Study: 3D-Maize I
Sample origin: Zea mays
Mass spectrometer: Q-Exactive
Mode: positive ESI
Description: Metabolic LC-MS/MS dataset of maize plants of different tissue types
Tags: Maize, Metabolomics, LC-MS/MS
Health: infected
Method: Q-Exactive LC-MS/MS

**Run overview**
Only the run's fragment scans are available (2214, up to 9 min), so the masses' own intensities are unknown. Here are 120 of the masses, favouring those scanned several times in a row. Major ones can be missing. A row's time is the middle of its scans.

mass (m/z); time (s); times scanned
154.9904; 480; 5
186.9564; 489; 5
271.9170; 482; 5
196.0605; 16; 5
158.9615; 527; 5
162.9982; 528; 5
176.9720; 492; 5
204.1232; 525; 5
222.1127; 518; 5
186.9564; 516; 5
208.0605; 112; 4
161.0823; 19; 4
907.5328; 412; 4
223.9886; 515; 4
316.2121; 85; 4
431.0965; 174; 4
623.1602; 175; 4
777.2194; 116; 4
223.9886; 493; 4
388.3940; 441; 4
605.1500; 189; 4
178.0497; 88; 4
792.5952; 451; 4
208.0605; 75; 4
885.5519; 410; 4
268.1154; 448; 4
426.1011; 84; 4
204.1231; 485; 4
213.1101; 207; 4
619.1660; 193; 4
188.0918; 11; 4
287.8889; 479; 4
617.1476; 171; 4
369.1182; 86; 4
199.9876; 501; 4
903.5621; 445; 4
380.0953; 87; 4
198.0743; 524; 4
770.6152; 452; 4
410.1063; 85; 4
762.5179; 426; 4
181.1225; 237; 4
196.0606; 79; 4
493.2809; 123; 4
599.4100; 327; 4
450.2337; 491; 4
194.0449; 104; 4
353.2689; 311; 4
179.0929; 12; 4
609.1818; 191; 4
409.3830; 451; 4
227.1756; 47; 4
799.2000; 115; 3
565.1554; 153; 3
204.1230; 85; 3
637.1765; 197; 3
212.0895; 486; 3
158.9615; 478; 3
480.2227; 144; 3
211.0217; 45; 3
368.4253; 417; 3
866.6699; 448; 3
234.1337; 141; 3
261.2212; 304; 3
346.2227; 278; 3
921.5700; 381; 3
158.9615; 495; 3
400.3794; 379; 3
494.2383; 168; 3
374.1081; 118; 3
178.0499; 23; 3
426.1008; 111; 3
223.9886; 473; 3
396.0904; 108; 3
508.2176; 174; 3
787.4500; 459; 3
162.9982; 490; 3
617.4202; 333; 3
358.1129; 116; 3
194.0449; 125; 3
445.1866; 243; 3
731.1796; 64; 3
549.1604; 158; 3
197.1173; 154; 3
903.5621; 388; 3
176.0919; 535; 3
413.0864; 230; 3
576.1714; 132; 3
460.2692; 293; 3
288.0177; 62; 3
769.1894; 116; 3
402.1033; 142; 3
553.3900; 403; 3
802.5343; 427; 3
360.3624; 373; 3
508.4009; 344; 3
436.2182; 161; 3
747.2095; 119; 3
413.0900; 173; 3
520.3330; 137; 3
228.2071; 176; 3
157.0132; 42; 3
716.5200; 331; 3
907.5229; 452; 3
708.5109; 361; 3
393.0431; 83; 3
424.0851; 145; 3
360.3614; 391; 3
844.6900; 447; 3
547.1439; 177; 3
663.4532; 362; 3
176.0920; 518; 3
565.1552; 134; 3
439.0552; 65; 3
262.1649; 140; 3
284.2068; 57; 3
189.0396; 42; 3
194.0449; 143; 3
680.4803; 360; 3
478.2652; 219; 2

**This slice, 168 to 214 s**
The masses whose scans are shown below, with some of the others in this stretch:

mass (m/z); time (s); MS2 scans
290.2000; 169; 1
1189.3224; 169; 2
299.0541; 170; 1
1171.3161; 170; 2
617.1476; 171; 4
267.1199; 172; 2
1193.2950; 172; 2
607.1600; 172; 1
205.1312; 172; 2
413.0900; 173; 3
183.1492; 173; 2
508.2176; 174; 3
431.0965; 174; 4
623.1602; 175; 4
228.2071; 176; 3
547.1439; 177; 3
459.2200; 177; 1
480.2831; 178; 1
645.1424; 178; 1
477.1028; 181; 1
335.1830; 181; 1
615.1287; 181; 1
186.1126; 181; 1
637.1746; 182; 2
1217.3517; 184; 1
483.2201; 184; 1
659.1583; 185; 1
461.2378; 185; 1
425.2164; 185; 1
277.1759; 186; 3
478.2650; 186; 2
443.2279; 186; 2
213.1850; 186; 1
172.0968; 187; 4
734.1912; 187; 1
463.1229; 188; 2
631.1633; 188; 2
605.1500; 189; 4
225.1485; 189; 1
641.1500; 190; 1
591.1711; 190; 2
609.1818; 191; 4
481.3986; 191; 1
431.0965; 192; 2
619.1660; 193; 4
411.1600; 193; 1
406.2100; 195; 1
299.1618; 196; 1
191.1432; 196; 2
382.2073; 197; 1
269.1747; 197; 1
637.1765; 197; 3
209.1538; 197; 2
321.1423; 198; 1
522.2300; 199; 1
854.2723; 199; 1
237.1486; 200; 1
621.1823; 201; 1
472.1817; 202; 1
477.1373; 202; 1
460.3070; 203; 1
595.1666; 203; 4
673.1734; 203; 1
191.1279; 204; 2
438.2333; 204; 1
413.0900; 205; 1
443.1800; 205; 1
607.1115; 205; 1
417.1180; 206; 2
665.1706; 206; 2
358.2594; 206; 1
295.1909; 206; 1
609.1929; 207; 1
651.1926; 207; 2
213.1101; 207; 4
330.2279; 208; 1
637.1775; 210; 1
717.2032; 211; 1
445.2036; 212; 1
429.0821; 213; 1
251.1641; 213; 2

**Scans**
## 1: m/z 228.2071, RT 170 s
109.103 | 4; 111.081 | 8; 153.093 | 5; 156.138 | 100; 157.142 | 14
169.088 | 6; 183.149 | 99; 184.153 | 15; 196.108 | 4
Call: Precursor loses C2H7N to 183.149. Ion formula probably C12H26N3O+. This scan alone may not settle the call.

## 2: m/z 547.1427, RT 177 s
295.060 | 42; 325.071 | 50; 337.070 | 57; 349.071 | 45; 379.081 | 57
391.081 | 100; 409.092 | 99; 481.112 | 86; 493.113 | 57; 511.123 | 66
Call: Precursor loses 2 H2O to 511.123, 3 H2O to 493.113. Ion formula C26H27O13+; adduct and structure open. Likely class: Flavonoids.

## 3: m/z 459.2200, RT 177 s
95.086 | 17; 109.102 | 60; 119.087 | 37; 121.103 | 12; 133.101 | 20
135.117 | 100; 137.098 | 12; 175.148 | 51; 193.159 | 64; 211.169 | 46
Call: Assigned ions: 193.159 C13H21O+, 135.117 C10H15+, 109.102 C8H13+. Tentatively CC1=CC(=O)CC(C)(C)C1CCC(C)OC1OC(COC(=O)CC(=O)O)C(O)C(O)C1O or a related isomer (C22H34O10, [M+H]+). Likely class: Fatty Acyls.

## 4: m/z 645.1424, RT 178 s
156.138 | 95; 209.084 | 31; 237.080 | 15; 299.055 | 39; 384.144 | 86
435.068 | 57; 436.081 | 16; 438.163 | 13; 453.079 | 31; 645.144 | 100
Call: Fragment formulas: 453.079 C21H18NaO10+, 435.068 C21H16NaO9+, 299.055 C16H11O6+. C28H30NaO16+; most likely C28H30O16 as [M+Na]+. No structure assigned.

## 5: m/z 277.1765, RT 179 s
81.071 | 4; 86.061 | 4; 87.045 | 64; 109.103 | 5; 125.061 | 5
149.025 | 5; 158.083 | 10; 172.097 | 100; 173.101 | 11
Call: Fragment formulas: 172.097 C8H14NO3+, 87.045 C4H7O2+. Ion formula probably C12H25N2O5+.

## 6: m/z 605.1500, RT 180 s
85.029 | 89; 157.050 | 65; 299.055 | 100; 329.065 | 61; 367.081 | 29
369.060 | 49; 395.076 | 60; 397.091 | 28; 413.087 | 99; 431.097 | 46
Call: C28H29O15+; most likely C28H28O15 as [M+H]+. No structure assigned. Likely class: Flavonoids.

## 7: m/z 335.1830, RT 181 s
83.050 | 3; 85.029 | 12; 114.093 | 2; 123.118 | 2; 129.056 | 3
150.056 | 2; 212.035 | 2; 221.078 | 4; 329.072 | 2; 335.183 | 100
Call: Small ions: 85.029 C4H5O2+. No confident formula. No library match.

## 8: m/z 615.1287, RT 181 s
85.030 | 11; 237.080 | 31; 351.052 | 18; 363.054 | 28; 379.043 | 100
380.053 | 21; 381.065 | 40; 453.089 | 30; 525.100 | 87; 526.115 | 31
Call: C27H28NaO15+; most likely C27H28O15 as [M+Na]+. No structure assigned. Another ion of the same compound would help confirm this.

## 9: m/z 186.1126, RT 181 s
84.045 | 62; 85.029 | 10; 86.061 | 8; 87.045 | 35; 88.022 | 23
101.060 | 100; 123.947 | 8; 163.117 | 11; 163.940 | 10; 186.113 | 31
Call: Ion formula probably C9H16NO3+.

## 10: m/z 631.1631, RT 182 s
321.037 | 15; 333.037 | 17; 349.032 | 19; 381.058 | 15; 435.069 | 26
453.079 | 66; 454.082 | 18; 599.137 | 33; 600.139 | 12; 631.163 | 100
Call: Precursor loses CH4O to 599.137. Tentatively COc1cc2oc(-c3ccc(O)c(O)c3)cc(=O)c2c(O)c1C1OC(CO)C(O)C(O)C1OC1OC(C)C(O)C(O)C1O or a related isomer (C28H32O15, [M+Na]+).

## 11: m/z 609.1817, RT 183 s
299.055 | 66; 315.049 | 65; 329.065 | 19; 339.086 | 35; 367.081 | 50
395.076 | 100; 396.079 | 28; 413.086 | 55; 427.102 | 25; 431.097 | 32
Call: Comes out with scan 10, and together they fit one molecule, C28H32O15, as [M+Na]+ there and [M+H]+ here. So this ion is probably C28H33O15+.

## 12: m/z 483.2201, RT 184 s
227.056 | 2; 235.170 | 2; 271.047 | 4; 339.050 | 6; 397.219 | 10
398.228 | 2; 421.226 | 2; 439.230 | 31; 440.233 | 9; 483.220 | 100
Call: Precursor loses CO2 to 439.230, C3H2O3 to 397.219. C22H36NaO10+; most likely C22H36O10 as [M+Na]+. No structure assigned.

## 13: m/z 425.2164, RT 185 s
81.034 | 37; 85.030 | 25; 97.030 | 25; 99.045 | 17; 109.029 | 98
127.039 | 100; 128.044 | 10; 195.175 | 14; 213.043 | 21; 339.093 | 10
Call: Ion formula probably C22H33O8+. Another ion of the same compound would help confirm this.

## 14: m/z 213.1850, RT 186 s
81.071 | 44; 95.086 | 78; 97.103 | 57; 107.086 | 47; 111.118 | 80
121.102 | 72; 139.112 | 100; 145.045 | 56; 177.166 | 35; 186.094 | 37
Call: Ion formula C13H25O2+; adduct and structure open. This scan alone may not settle the call.

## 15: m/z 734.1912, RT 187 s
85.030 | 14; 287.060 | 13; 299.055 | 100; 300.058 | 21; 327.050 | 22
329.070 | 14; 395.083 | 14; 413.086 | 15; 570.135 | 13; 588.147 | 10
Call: Candidate ion formulas, none certain: C33H36NO18+ 0.36; C37H36NO13S+ 0.15. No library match.

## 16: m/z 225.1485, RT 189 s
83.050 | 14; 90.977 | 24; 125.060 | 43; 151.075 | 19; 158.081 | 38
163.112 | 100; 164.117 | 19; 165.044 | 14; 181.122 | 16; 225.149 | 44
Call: Peaks explained: 181.122 C11H17O2+, 163.112 C11H15O+, 151.075 C9H11O2+, 125.060 C7H9O2+. C13H21O3+; most likely C13H20O3 as [M+H]+. No structure assigned.

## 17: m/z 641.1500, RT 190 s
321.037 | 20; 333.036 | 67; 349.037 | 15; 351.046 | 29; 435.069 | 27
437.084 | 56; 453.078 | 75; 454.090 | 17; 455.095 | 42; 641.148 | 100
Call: Assigned ions: 455.095 C21H20NaO10+, 453.078 C21H18NaO10+, 437.084 C21H18NaO9+, 435.069 C21H16NaO9+, 333.036 C17H10NaO6+, 321.037 C16H10NaO6+. C29H30NaO15+; most likely C29H30O15 as [M+Na]+. No structure assigned.

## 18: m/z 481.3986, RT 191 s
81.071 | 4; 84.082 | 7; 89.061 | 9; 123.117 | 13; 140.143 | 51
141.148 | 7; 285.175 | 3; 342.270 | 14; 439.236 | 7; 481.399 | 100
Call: [M+H]+ of C28H52N2O4; best candidate, uncertain: Bis(2,2,6,6-tetramethyl-4-piperidyl)sebacate, CC1(C)CC(OC(=O)CCCCCCCCC(=O)OC2CC(C)(C)NC(C)(C)C2)CC(C)(C)N1. This scan alone may not settle the call.
Candidates for C28H52N2O4 [M+H]+, with the chance of each: Bis(2,2,6,6-tetramethyl-4-piperidyl)sebacate, CC1(C)CC(OC(=O)CCCCCCCCC(=O)OC2CC(C)(C)NC(C)(C)C2)CC(C)(C)N1, p=0.57; CCCCCCCC(C(=O)OC1CC(C)(C)NC(C)(C)C1)C(=O)OC1CC(C)(C)NC(C)(C)C1, p=0.03; not listed, p=0.40

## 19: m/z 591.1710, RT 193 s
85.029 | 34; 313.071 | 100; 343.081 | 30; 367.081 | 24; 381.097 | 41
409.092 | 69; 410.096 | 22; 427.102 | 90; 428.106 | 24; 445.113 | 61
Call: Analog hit: Cassiaoccidentalin A | CC1OC(c2c(O)cc3oc(-c4ccc(O)cc4)cc(=O)c3c2O)C(OC2OC(C)C(O)C(O)C2O)C(=O)C1O | [M+H]+ | delta +30.0106 | +CH2O. Ion C28H31O14+, neutral C28H30O14. The scaffold is a hypothesis.

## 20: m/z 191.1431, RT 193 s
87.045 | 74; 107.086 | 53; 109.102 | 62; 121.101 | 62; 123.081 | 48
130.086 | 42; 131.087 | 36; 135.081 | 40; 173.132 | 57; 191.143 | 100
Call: Precursor loses H2O to 173.132, C4H8 to 135.081, C5H8 to 123.081. Ion formula C13H19O+; adduct and structure open.
Candidates for C13H18O [M+H]+, with the chance of each: 4-(2,6,6-trimethylcyclohex-2-en-1-ylidene)but-3-en-2-one, CC(=O)C=C=C1C(C)=CCCC1(C)C, p=0.32; 4-[(E)-but-2-enylidene]-3,5,5-trimethylcyclohex-2-en-1-one, CC=CC=C1C(C)=CC(=O)CC1(C)C, p=0.07; not listed, p=0.61

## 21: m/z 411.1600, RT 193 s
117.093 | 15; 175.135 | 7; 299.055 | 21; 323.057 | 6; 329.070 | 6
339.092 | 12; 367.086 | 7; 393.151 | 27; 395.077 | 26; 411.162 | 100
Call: Precursor loses H2O to 393.151. No confident formula. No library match.

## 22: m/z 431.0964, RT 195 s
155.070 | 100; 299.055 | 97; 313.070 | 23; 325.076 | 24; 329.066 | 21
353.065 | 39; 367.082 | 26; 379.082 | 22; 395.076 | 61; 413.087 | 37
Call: Ion formula C21H19O10+; adduct and structure open. Possibly formed in the source.

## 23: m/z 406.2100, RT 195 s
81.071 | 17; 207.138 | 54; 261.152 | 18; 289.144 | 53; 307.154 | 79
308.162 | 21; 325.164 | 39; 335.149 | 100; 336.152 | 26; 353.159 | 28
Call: C18H32NO9+; most likely C18H28O9 as [M+NH4]+. No structure assigned.

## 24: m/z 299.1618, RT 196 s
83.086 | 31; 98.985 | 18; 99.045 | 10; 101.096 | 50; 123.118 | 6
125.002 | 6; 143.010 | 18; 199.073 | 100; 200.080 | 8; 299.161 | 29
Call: Level 3: C12H27O6P | [M+H]+ | Bis(2-butoxyethyl) hydrogen phosphate or isomer | CCCCOCCOP(=O)(O)OCCOCCCC

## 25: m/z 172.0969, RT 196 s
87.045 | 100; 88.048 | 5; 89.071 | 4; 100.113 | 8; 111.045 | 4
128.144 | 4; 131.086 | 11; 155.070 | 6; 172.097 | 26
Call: Ion formula C8H14NO3+; adduct and structure open.

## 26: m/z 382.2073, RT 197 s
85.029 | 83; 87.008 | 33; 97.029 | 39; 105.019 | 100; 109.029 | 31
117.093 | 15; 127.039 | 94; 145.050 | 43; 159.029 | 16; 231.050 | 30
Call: C16H32NO9+; most likely C16H28O9 as [M+NH4]+. No structure assigned.

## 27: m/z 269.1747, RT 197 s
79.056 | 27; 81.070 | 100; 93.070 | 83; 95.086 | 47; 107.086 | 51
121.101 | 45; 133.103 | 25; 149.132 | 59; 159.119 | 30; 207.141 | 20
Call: Candidate ion formulas, none certain: C15H25O4+ 0.56. Top candidate: [M+H]+ of C15H24O4. Under C15H25O4+: fragment formulas: 149.132 C11H17+, 93.070 C7H9+, 81.070 C6H9+. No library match.

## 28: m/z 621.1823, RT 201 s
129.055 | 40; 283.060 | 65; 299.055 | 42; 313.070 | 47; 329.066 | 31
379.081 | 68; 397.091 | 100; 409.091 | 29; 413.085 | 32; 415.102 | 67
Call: C29H33O15+; most likely C29H32O15 as [M+H]+. No structure assigned.

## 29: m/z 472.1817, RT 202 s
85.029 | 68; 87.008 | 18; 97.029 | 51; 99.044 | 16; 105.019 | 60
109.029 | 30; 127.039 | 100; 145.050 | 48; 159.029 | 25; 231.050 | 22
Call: C21H30NO11+; most likely C21H26O11 as [M+NH4]+. No structure assigned.

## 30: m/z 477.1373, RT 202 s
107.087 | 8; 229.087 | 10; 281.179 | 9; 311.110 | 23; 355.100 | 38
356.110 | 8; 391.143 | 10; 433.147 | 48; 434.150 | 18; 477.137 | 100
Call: Comes out with scan 29, and the two masses fit one molecule, C21H26O11, as [M+NH4]+ there and [M+Na]+ here. That would make the ion C21H26NaO11+.
Candidates for C21H26O11 [M+Na]+, with the chance of each: CC(=CCOC(=O)c1ccccc1)COC1OC(COC(=O)CC(=O)O)C(O)C(O)C1O (in silico), p=0.15; not listed, p=0.85

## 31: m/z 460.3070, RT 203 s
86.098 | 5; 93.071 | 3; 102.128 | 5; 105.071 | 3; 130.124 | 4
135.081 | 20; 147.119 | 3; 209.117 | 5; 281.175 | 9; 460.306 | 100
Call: Assigned ions: 281.175 C16H25O4+, 209.117 C12H17O3+, 135.081 C9H11O+, 102.128 C6H16N+. Ion formula probably C27H42NO5+.

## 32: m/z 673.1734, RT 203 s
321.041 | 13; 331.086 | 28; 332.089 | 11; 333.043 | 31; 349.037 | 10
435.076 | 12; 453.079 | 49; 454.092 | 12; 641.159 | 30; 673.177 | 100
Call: C30H34NaO16+; most likely C30H34O16 as [M+Na]+. No structure assigned.

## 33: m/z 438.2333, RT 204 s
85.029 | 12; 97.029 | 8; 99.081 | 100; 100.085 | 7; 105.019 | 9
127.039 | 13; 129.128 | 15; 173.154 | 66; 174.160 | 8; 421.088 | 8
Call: C19H36NO10+; most likely C19H32O10 as [M+NH4]+. No structure assigned.

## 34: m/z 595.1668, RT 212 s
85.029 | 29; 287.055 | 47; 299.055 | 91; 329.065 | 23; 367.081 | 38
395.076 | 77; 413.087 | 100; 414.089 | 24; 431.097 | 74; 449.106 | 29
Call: Ion formula C27H31O15+; adduct and structure open.

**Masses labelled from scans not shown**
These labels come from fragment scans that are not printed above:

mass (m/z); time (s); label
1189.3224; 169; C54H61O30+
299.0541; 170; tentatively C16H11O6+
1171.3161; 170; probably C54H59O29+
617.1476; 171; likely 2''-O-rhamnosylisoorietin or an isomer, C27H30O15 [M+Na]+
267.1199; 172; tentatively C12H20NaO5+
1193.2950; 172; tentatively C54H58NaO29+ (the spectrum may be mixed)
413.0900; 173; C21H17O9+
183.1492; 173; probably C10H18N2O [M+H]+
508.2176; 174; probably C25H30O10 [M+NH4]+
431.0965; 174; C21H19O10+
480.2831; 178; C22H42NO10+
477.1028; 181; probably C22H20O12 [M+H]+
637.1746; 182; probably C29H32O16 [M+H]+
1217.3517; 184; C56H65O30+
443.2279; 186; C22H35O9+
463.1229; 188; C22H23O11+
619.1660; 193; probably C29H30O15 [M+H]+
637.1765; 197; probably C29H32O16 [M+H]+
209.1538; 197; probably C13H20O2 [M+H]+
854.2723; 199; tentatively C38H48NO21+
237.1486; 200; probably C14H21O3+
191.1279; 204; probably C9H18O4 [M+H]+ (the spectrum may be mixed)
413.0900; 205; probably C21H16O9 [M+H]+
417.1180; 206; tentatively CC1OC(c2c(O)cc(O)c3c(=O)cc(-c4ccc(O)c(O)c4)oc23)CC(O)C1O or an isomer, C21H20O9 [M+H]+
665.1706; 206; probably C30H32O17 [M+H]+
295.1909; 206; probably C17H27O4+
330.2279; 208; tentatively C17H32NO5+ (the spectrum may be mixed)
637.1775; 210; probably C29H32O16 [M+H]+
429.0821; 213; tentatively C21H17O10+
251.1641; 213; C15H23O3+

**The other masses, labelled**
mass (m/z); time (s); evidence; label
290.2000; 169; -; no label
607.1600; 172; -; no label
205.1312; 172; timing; probably [M+Na]+ of the molecule that gives 183.1492 (C10H18N2O)
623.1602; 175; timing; probably [M+H]+ of the molecule that gives 645.1424 (C28H30O16)
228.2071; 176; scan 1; tentatively C12H26N3O+
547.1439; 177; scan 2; C26H27O13+
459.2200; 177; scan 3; tentatively CC1=CC(=O)CC(C)(C)C1CCC(C)OC1OC(COC(=O)CC(=O)O)C(O)C(O)C1O or an isomer, C22H34O10 [M+H]+
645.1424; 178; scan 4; probably C28H30O16 [M+Na]+
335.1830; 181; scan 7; no label
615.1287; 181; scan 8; probably C27H28O15 [M+Na]+
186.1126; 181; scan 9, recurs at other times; tentatively C9H16NO3+ (perhaps background, or a peak's tail)
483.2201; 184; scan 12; probably C22H36O10 [M+Na]+
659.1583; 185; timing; probably [M+Na]+ of the molecule that gives 637.1746 (C29H32O16)
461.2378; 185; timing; probably [M+H]+ of the molecule that gives 483.2201 (C22H36O10)
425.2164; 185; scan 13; tentatively C22H33O8+
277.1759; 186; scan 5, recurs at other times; tentatively C12H25N2O5+ (perhaps background, or a peak's tail)
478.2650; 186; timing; probably [M+NH4]+ of the molecule that gives 483.2201 (C22H36O10)
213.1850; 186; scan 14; probably C13H25O2+
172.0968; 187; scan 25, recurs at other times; C8H14NO3+ (perhaps background, or a peak's tail)
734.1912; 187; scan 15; no label
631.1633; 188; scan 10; tentatively COc1cc2oc(-c3ccc(O)c(O)c3)cc(=O)c2c(O)c1C1OC(CO)C(O)C(O)C1OC1OC(C)C(O)C(O)C1O or an isomer, C28H32O15 [M+Na]+
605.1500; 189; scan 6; probably C28H28O15 [M+H]+
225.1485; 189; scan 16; probably C13H20O3 [M+H]+
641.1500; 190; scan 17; probably C29H30O15 [M+Na]+
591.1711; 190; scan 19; probably C28H30O14 [M+H]+
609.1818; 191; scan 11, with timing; probably [M+H]+ of the molecule that gives 631.1633 (C28H32O15)
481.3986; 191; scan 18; tentatively Bis(2,2,6,6-tetramethyl-4-piperidyl)sebacate, C28H52N2O4 [M+H]+, usually a lab contaminant
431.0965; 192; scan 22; C21H19O10+
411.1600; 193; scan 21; no label
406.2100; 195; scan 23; probably C18H28O9 [M+NH4]+
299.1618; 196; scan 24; tentatively Bis(2-butoxyethyl) hydrogen phosphate or an isomer, C12H27O6P [M+H]+, usually a lab contaminant
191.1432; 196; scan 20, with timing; probably [M+H-H2O]+ of the molecule that gives 209.1538 (C13H20O2)
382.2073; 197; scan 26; probably C16H28O9 [M+NH4]+
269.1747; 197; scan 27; no label
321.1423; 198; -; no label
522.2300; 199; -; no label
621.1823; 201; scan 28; probably C29H32O15 [M+H]+
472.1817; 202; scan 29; probably C21H26O11 [M+NH4]+
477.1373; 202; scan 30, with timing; probably [M+Na]+ of the molecule that gives 472.1817 (C21H26O11)
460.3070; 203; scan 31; tentatively C27H42NO5+
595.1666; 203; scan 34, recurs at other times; C27H31O15+ (perhaps background, or a peak's tail)
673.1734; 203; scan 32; probably C30H34O16 [M+Na]+
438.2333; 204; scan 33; probably C19H32O10 [M+NH4]+
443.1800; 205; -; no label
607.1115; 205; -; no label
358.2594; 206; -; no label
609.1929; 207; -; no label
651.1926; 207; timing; probably [M+H]+ of the molecule that gives 673.1734 (C30H34O16)
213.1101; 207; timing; probably [M+Na]+ of the molecule that gives 191.1279 (C9H18O4)
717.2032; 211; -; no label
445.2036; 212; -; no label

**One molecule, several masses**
- At 173 s, 2 masses probably come from one molecule, C10H18N2O: 183.1492 [M+H]+ and 205.1312 [M+Na]+.
- At 178 s, 2 masses probably come from one molecule, C28H30O16: 645.1424 [M+Na]+ and 623.1602 [M+H]+.
- At 182 s, 2 masses probably come from one molecule, C29H32O16: 637.1746 [M+H]+ and 659.1583 [M+Na]+.
- At 184 s, 3 masses probably come from one molecule, C22H36O10: 483.2201 [M+Na]+, 461.2378 [M+H]+ and 478.2650 [M+NH4]+.
- At 188 s, 2 masses probably come from one molecule, tentatively COc1cc2oc(-c3ccc(O)c(O)c3)cc(=O)c2c(O)c1C1OC(CO)C(O)C(O)C1OC1OC(C)C(O)C(O)C1O or an isomer (C28H32O15): 631.1633 [M+Na]+ and 609.1818 [M+H]+.
- At 197 s, 2 masses probably come from one molecule, C13H20O2: 209.1538 [M+H]+ and 191.1432 [M+H-H2O]+.
- At 202 s, 2 masses probably come from one molecule, C21H26O11: 472.1817 [M+NH4]+ and 477.1373 [M+Na]+.
- At 203 s, 2 masses probably come from one molecule, C30H34O16: 673.1734 [M+Na]+ and 651.1926 [M+H]+.
- At 204 s, 2 masses probably come from one molecule, C9H18O4: 191.1279 [M+H]+ and 213.1101 [M+Na]+.